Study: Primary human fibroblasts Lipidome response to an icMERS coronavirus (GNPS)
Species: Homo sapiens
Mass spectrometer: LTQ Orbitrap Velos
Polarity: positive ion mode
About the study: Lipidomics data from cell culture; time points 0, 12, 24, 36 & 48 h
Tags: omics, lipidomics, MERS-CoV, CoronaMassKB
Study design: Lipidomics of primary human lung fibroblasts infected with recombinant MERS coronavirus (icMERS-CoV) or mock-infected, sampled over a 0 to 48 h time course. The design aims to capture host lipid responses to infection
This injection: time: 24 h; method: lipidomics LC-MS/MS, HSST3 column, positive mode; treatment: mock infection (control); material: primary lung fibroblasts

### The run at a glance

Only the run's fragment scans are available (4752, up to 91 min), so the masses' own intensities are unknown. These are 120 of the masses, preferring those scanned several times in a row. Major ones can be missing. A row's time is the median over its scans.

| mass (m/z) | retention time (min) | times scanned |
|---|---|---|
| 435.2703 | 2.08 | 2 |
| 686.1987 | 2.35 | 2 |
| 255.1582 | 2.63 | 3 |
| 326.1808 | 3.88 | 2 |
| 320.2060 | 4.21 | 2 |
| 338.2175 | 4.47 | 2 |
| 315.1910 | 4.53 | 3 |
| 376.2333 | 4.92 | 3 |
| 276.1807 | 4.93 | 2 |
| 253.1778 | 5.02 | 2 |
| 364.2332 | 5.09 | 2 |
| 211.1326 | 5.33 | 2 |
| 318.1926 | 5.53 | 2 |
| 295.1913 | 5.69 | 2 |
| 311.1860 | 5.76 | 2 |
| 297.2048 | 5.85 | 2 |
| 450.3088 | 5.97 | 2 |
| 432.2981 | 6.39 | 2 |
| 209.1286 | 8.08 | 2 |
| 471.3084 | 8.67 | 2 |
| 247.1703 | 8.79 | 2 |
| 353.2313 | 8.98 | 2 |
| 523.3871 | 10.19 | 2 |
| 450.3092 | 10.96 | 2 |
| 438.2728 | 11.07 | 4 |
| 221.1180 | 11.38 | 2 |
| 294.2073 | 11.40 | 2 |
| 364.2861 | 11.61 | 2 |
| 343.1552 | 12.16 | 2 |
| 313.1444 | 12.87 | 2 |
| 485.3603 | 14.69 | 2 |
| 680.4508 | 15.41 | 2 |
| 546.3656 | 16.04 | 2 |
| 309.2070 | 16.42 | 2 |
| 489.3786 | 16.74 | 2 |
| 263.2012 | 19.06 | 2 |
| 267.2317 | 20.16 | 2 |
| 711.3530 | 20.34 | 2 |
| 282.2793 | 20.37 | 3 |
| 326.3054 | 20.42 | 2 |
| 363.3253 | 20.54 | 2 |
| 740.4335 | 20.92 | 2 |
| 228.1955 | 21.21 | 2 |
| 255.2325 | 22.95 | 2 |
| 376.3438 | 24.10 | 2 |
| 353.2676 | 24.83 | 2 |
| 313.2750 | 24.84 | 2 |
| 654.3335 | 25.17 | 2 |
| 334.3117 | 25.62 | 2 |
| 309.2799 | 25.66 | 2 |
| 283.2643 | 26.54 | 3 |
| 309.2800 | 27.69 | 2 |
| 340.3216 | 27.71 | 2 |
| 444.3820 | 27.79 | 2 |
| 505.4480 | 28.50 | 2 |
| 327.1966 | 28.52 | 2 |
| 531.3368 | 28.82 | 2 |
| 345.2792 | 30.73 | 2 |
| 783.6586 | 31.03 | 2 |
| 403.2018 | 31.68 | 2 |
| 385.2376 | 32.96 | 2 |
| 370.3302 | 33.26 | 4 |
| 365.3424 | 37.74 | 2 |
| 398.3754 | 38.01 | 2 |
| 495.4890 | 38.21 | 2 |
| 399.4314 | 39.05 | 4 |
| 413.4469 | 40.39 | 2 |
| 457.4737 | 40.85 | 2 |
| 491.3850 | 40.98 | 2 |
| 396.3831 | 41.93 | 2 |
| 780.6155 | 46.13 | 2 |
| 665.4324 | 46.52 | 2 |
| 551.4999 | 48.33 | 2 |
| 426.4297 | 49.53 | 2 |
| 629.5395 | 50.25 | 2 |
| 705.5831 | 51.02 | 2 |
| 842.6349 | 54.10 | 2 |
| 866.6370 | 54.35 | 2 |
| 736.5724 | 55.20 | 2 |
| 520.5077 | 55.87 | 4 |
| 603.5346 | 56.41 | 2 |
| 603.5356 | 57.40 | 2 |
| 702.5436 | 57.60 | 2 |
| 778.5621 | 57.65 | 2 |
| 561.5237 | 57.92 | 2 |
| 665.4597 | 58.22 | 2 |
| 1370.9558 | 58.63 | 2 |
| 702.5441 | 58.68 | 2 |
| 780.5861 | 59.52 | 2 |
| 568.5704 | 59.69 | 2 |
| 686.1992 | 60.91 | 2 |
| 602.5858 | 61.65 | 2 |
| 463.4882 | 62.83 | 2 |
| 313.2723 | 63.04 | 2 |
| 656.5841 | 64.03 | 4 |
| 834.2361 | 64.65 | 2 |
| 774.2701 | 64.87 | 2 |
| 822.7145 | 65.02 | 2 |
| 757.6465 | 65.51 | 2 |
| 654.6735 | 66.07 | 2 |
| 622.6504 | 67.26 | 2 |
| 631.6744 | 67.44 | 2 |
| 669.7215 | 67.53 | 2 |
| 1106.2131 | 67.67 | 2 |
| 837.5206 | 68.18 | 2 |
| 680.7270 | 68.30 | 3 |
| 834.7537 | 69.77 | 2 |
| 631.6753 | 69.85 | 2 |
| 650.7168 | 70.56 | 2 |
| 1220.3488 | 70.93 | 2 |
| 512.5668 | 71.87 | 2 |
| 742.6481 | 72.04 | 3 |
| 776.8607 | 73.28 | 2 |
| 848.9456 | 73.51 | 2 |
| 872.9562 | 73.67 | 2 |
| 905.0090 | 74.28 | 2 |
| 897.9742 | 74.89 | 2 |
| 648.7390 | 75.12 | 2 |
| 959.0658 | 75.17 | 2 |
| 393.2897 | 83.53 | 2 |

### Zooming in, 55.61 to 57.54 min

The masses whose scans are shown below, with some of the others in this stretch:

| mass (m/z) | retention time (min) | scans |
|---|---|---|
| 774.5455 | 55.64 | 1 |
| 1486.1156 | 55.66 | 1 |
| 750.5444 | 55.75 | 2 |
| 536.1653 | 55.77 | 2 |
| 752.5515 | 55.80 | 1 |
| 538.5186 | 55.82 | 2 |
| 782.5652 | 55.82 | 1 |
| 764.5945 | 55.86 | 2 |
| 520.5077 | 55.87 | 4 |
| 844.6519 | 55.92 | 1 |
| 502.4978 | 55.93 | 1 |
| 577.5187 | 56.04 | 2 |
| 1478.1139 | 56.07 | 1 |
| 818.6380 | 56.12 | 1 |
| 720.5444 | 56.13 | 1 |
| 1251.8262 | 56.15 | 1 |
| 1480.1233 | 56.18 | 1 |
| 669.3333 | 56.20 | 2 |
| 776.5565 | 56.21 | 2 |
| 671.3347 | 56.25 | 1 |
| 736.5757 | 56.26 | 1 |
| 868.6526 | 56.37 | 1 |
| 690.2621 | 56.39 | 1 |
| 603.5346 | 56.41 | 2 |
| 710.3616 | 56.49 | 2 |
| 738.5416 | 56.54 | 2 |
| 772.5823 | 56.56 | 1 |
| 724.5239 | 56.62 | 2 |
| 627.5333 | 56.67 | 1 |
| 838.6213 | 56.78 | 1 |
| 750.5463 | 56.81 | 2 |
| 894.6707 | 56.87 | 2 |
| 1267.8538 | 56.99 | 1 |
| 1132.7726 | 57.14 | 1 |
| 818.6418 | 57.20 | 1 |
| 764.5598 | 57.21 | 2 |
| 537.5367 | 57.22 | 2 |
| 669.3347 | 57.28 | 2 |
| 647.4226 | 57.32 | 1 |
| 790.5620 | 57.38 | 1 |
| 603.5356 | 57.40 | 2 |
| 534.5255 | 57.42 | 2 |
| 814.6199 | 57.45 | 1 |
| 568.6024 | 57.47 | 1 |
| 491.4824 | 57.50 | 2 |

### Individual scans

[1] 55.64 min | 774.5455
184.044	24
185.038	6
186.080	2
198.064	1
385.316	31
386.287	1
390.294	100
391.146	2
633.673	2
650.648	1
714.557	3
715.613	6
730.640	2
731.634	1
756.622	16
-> Composition C45H77NO7P+; not identified further. Likely class: Glycerophospholipids. This scan alone may not settle the call.

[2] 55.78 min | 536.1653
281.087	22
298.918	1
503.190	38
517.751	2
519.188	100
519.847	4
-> Reads as siloxane background ion. This scan alone may not settle the call.

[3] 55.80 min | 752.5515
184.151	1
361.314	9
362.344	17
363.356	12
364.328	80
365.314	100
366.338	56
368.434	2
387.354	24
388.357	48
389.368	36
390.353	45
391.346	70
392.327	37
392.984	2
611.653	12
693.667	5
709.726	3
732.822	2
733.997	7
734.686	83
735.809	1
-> Tentative composition C43H77NO7P+. What was isolated is the M+2 isotope of that ion.

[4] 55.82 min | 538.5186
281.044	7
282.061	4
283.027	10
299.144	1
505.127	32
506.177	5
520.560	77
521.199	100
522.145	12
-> Tentative composition C34H68NO3+. This scan alone may not settle the call. Much of the strong signal is not assigned to this ion.

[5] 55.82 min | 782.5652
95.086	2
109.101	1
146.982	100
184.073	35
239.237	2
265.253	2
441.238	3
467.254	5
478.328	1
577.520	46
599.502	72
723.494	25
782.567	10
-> Lipid PC 34:1 (C42H82NO8P, [M+Na]+); chains and positions are not fixed.
Peak formulas, by exact mass: 146.982 C2H5NaO4P+ | 467.254 C23H41NaO6P+ | 723.494 C39H73NaO8P+ (loss of C3H9N) | 782.567 precursor

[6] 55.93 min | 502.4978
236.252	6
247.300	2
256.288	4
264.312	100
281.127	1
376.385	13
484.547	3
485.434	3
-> Tentative composition C34H64NO+. This scan alone may not settle the call. Much of the strong signal is not assigned to this ion.

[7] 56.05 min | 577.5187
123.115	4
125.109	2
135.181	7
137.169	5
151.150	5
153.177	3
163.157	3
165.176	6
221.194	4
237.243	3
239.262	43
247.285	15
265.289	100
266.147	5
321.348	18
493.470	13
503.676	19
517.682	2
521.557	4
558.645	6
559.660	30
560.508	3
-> Tentative composition C37H69O4+.

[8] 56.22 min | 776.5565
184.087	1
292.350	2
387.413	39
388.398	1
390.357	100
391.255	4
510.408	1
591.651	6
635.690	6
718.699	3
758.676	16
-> Tentative composition C45H79NO7P+.
Peak formulas, by exact mass: 390.357 C22H48NO4+

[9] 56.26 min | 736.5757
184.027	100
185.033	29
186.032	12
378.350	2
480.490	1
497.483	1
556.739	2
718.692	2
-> Tentative composition C43H78NO8+. This scan alone may not settle the call. Much of the strong signal is not assigned to this ion.

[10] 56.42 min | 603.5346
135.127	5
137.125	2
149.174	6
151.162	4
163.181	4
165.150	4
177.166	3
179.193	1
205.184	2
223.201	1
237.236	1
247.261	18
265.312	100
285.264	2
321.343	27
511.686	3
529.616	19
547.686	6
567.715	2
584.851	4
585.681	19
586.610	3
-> Composition C39H71O4+; not identified further. This scan alone may not settle the call. Much of the strong signal is not assigned to this ion.

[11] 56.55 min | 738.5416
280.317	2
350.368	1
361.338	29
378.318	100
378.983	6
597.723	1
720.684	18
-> Composition C42H77NO7P+; not identified further. Likely class: Glycerophospholipids. This scan alone may not settle the call.
Peak formulas, by exact mass: 378.318 C27H40N+

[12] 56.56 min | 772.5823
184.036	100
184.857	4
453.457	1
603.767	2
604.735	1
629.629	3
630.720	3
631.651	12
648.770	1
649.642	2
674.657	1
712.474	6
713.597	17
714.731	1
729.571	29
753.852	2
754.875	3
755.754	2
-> Likely formula C43H82NO8P ([M+H]+, ion C43H83NO8P+). This scan alone may not settle the call.
Peak formulas, by exact mass: 184.036 C4H11NO5P+

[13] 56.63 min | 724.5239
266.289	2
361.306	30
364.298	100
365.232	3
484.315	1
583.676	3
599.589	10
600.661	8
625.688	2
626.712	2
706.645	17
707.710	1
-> Tentative composition C41H75NO7P+. This scan alone may not settle the call.

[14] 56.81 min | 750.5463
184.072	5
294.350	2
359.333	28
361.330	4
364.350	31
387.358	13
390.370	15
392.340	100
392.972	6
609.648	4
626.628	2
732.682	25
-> Composition C43H77NO7P+; not identified further. This scan alone may not settle the call.

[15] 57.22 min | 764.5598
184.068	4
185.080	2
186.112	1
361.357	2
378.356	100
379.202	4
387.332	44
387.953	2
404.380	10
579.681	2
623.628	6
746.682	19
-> Composition C44H79NO7P+; not identified further. This scan alone may not settle the call. Much of the strong signal is not assigned to this ion.

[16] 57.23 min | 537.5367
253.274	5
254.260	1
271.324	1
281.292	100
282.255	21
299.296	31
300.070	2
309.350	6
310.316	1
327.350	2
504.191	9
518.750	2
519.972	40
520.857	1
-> Composition C34H69N2O2+; not identified further. This scan alone may not settle the call. Much of the strong signal is not assigned to this ion.

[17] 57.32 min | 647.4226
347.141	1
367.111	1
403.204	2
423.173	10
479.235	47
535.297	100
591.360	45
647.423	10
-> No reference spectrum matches. Ranked ion formulas (unconfirmed): C30H63O14+ 0.31. Losses from the precursor: C4H8 to 591.360.

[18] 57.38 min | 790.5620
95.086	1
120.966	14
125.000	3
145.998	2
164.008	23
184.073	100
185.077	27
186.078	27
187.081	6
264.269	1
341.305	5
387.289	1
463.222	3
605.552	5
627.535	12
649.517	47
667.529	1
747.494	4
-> A weak lead: PS 36:1, C42H80NO10P, [M+H]+. This spectrum alone may not be enough to confirm it.
Peak formulas, by exact mass: 184.073 C5H15NO4P+ | 341.305 C21H41O3+ | 605.552 C39H73O4+ | 627.535 C41H71O4+ | 649.517 C36H74O7P+

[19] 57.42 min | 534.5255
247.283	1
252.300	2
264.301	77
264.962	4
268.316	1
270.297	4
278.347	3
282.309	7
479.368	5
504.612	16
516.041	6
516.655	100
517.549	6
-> Composition C35H68NO2+; not identified further. This scan alone may not settle the call. Much of the strong signal is not assigned to this ion.

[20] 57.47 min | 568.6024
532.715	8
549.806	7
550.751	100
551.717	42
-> Composition C37H78NO2+; not identified further. This scan alone may not settle the call.

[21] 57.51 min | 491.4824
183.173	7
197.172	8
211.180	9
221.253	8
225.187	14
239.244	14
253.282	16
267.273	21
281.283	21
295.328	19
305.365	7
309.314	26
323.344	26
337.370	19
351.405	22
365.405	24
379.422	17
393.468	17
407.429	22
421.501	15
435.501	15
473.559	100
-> Tentative composition C33H63O2+. This scan alone may not settle the call. Much of the strong signal is not assigned to this ion.

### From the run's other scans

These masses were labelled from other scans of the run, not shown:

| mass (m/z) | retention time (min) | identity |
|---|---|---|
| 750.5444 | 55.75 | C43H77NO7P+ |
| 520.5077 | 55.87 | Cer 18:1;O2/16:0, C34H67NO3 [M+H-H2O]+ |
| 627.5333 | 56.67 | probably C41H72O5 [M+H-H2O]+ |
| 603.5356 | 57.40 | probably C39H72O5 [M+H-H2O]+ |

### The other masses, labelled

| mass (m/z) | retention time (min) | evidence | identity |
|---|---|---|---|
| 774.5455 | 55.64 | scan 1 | probably C45H77NO7P+ |
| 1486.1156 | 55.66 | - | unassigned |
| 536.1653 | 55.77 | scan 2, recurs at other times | probably a siloxane background ion (perhaps background, or a peak's tail) |
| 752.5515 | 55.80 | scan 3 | perhaps an isotope peak of C43H77NO7P+ |
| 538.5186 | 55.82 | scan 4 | tentatively C34H68NO3+ (the spectrum may be mixed) |
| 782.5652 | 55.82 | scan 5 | PC 34:1, C42H82NO8P [M+Na]+ |
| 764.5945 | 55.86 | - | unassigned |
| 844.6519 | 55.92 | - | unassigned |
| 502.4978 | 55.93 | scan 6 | tentatively C34H64NO+ (the spectrum may be mixed) |
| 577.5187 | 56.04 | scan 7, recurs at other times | tentatively C37H69O4+ (perhaps background, or a peak's tail) |
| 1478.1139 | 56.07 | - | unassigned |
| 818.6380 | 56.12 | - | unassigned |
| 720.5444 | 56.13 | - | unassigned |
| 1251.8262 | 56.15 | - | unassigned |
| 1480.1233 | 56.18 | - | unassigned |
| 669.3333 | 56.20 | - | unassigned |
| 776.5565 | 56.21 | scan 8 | tentatively C45H79NO7P+ |
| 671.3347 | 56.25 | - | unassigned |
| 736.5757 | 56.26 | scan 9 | tentatively C43H78NO8+ (the spectrum may be mixed) |
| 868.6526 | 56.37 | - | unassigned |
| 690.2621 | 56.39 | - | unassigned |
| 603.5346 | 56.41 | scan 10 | probably C39H71O4+ (the spectrum may be mixed) |
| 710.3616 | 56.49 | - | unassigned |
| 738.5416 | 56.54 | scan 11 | probably C42H77NO7P+ |
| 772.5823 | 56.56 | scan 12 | probably C43H82NO8P [M+H]+ |
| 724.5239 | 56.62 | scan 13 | tentatively C41H75NO7P+ |
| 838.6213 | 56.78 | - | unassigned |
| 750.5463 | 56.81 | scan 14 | probably C43H77NO7P+ |
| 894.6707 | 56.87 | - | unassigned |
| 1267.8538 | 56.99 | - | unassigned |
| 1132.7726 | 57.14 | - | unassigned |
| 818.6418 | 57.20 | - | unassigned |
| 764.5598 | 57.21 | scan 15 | probably C44H79NO7P+ (the spectrum may be mixed) |
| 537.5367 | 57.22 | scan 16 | probably C34H69N2O2+ (the spectrum may be mixed) |
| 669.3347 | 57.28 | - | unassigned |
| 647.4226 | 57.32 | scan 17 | unassigned |
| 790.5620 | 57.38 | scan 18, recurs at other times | tentatively PS 36:1, C42H80NO10P [M+H]+ (perhaps background, or a peak's tail) |
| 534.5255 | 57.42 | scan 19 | probably C35H68NO2+ (the spectrum may be mixed) |
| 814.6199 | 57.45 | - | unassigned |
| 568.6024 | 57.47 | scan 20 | probably C37H78NO2+ |
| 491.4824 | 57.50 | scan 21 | tentatively C33H63O2+ (the spectrum may be mixed) |